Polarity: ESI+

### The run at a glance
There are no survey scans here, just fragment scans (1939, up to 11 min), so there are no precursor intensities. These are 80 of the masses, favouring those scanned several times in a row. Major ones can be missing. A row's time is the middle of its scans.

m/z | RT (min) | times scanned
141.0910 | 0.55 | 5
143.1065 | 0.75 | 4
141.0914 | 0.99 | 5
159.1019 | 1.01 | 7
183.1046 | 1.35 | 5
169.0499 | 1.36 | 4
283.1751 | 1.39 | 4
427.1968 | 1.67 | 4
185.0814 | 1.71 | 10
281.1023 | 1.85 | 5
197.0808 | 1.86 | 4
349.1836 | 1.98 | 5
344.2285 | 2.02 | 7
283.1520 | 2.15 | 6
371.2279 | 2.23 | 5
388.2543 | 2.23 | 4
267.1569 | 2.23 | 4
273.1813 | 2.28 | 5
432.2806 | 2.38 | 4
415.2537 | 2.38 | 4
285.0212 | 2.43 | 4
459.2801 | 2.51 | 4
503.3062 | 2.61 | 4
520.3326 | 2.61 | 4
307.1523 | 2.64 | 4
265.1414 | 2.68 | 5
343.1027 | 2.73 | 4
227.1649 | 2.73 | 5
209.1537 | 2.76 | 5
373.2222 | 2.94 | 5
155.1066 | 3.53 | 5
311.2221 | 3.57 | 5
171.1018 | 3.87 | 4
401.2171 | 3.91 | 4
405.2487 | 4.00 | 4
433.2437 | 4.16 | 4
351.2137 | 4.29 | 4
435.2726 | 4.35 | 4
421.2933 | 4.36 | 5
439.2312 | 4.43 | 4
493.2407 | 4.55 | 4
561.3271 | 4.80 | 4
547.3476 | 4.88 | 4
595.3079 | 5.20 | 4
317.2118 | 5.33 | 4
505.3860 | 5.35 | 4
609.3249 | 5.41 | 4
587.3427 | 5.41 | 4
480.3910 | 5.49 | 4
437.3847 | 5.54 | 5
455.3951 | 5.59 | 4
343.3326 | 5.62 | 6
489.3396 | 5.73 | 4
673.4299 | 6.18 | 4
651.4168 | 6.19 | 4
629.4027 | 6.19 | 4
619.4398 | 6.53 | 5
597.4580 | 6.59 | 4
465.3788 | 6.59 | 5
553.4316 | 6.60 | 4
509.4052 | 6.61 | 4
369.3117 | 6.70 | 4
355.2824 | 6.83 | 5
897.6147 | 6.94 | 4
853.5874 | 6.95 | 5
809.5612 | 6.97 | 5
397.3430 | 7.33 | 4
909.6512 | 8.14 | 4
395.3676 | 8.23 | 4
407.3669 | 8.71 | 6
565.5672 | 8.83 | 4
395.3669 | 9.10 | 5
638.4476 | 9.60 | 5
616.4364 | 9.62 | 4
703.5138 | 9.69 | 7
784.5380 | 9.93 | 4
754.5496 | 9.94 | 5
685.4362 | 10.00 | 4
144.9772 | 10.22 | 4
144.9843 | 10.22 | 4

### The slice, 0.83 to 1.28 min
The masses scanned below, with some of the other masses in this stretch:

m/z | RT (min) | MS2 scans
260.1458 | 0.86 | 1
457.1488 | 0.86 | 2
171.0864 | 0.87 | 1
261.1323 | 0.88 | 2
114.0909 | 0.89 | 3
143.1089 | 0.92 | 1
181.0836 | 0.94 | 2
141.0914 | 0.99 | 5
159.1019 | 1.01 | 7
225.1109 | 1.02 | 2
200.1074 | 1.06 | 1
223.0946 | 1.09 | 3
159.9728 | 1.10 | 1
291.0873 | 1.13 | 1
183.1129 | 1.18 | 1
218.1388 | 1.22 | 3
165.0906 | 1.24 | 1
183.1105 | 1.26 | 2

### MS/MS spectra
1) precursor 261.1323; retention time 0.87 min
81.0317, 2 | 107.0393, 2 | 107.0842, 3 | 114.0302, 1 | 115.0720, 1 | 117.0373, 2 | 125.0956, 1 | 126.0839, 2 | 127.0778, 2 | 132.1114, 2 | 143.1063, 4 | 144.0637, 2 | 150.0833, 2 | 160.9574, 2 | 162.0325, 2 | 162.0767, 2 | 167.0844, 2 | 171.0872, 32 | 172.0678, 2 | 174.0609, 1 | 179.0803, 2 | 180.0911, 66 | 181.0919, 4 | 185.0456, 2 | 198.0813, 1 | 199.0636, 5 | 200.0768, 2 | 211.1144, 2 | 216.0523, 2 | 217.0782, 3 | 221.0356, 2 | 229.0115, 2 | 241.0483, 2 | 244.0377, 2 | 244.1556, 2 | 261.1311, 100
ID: Low-mass fragments fit 171.0872 C6H11N4O2+, 143.1063 C8H15O2+.

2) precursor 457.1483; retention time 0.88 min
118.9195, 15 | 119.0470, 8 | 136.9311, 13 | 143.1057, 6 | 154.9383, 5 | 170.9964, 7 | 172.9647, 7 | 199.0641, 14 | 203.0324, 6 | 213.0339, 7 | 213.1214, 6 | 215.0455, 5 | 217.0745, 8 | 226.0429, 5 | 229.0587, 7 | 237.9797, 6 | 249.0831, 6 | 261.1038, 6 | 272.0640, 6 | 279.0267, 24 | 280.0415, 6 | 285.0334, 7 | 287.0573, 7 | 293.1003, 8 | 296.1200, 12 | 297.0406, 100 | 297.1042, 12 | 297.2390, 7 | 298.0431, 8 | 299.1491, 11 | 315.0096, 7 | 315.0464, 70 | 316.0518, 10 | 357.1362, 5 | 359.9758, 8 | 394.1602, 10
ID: Ion formula probably C24H25O9+. This scan alone may not settle the call.

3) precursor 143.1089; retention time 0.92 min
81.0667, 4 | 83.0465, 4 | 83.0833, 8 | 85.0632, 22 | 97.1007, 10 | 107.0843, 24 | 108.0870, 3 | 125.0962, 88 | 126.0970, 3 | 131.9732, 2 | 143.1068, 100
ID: No confident match or formula.

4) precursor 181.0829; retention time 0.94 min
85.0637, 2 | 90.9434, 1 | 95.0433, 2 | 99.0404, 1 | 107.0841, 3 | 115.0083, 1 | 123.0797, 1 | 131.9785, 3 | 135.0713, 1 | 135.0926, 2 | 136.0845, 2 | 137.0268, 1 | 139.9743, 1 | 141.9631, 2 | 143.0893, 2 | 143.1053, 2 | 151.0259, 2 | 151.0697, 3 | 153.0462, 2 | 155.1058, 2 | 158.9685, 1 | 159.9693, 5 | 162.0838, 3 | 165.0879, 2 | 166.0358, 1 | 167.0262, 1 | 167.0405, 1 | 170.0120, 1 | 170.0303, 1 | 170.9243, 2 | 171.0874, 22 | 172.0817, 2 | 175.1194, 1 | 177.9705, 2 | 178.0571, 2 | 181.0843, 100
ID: Ion formula probably C8H14NaO3+. This scan alone may not settle the call.

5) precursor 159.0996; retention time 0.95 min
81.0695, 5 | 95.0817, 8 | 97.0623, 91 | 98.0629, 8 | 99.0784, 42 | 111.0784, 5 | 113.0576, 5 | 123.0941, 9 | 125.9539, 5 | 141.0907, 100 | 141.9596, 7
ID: Neutral losses: C2H4O2 to 99.0784. Low-mass fragments fit 141.0907 C8H13O2+, 81.0695 C6H9+.

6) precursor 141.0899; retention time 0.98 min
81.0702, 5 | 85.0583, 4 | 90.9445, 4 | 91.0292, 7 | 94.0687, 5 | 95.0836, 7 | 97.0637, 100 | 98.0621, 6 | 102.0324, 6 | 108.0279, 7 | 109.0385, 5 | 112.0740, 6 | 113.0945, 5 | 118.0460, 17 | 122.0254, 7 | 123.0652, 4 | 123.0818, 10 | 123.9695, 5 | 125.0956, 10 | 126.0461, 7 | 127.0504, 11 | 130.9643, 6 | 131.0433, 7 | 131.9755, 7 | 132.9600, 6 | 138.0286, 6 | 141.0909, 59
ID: Low-mass fragments fit 81.0702 C6H9+.

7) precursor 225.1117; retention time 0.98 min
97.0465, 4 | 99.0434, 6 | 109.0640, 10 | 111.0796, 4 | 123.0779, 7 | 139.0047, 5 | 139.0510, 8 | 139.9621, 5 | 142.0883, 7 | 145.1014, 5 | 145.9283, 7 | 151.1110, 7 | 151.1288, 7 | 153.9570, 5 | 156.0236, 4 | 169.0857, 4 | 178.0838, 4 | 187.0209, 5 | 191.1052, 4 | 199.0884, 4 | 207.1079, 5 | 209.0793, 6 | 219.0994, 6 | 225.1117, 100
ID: Ion formula probably C12H17O4+.

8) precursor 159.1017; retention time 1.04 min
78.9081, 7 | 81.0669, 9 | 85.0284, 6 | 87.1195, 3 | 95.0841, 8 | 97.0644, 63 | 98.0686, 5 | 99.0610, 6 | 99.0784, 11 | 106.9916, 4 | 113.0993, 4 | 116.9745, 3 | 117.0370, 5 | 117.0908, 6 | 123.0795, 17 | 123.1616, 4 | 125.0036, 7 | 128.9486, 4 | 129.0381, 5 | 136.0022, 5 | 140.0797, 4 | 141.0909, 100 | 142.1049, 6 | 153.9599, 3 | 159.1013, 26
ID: Likely formula C8H14O3 ([M+H]+, ion C8H15O3+). This scan alone may not settle the call. (p = 0.91).
Peak formulas, by exact mass:
  85.0284 = C4H5O2+ loss of C4H10O
  97.0644 = C6H9O+ loss of C2H6O2
  117.0908 = C6H13O2+ loss of C2H2O
  123.0795 = C8H11O+ loss of 2 H2O
  141.0909 = C8H13O2+ loss of H2O
  159.1013 = precursor

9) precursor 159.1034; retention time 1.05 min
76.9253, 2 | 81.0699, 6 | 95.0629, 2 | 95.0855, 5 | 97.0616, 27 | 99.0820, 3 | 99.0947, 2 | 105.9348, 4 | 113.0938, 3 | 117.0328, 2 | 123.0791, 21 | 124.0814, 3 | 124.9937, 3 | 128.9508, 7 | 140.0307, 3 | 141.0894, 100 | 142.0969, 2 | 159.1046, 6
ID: Low-mass fragments fit 95.0855 C7H11+, 81.0699 C6H9+.

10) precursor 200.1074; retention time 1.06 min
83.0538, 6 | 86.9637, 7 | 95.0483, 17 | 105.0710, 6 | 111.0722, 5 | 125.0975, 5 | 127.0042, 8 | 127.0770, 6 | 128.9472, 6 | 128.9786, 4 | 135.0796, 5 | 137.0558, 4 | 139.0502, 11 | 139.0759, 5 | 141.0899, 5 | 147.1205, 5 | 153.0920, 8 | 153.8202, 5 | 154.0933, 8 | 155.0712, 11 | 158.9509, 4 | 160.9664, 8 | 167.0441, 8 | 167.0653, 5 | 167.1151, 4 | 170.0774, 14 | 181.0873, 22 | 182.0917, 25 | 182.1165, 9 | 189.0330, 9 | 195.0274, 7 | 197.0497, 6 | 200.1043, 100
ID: Unassigned.

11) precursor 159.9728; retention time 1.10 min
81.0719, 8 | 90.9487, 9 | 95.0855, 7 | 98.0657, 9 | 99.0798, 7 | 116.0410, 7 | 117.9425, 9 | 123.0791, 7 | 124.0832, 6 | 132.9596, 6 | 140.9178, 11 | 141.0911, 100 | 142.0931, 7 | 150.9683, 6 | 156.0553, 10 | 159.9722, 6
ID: Unknown.

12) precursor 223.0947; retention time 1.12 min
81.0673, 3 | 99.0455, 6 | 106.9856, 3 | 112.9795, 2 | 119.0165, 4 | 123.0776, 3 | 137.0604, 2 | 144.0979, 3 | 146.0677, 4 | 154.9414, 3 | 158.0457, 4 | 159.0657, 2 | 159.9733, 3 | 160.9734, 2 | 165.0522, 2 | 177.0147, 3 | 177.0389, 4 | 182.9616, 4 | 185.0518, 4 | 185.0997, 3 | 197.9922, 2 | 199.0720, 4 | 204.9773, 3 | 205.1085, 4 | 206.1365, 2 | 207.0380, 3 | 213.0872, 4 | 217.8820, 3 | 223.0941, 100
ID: Ion formula probably C10H16NaO4+. This scan alone may not settle the call.

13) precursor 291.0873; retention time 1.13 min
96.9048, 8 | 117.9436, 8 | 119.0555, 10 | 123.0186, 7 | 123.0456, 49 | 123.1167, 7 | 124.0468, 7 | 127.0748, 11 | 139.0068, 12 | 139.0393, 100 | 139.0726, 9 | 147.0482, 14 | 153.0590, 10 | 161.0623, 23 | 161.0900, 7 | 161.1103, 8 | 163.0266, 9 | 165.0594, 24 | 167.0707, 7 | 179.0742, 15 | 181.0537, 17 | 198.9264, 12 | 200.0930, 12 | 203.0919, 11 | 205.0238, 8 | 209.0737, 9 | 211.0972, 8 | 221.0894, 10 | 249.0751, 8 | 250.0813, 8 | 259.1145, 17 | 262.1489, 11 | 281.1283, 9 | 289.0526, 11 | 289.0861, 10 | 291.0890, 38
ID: Ion formula probably C15H15O6+. Much of the strong signal is not assigned to this ion.

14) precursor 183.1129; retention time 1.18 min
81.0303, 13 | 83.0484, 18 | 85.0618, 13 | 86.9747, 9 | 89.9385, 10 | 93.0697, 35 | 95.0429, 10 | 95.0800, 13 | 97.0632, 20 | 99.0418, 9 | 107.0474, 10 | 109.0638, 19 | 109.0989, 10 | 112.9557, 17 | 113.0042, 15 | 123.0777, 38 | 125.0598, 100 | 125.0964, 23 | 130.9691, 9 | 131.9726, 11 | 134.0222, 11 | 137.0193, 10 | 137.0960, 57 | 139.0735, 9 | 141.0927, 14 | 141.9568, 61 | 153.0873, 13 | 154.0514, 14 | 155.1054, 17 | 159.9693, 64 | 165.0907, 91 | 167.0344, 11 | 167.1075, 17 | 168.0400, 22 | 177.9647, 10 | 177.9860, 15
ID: Likely formula C9H14N2O2 ([M+H]+, ion C9H15N2O2+).

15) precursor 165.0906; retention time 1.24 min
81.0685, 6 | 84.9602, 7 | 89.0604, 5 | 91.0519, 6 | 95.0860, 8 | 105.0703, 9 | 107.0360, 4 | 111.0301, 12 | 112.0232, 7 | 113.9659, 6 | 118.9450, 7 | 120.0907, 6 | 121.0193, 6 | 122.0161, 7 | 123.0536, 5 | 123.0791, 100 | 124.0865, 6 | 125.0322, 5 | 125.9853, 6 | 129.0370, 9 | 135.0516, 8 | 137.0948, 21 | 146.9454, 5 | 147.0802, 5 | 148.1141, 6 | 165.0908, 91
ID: Likely formula C10H12O2 ([M+H]+, ion C10H13O2+).

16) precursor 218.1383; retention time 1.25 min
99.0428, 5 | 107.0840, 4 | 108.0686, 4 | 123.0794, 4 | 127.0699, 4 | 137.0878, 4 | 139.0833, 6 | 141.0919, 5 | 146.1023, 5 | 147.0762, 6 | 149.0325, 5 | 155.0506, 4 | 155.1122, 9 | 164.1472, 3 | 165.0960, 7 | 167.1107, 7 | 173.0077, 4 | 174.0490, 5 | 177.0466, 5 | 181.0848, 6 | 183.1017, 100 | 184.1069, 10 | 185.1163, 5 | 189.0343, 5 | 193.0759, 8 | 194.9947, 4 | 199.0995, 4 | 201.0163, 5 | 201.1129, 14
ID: Likely formula C10H16O4 ([M+NH4]+, ion C10H20NO4+). This scan alone may not settle the call. (p = 0.92).
Peak formulas, by exact mass:
  183.1017 = C10H15O3+ loss of H2O + NH3
Ranked candidates for C10H16O4 [M+NH4]+:
  6,9-dioxo-decanoic acid, CC(=O)CCC(=O)CCCCC(=O)O 6%
  2-[1-(carboxymethyl)cyclohexyl]acetic acid, O=C(O)CC1(CC(=O)O)CCCCC1 4%
  CC12CCC3(C)C(C)(OOC3(C)O1)O2 3%
  other 87%

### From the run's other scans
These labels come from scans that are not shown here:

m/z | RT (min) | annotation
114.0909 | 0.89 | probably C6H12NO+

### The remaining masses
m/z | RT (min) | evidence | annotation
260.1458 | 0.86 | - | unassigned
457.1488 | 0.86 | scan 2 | tentatively C24H25O9+
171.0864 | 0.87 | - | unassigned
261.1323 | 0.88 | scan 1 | unassigned
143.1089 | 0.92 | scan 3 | unassigned
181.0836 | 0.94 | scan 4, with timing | probably [M+Na]+ of the molecule that gives 159.1019 (C8H14O3)
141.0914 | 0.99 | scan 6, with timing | probably [M+H-H2O]+ of the molecule that gives 159.1019 (C8H14O3)
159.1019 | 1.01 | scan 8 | probably C8H14O3 [M+H]+
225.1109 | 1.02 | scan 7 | tentatively C12H17O4+
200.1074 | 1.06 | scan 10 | unassigned
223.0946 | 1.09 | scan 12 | tentatively C10H16NaO4+
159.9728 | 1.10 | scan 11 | unassigned
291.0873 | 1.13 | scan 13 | tentatively C15H15O6+ (the spectrum may be mixed)
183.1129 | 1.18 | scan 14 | probably C9H14N2O2 [M+H]+
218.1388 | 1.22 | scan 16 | probably C10H16O4 [M+NH4]+
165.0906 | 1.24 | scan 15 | probably C10H12O2 [M+H]+
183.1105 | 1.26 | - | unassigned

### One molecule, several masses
- At 1.01 min, 3 masses probably come from one molecule, C8H14O3: 159.1019 [M+H]+, 181.0836 [M+Na]+ and 141.0914 [M+H-H2O]+.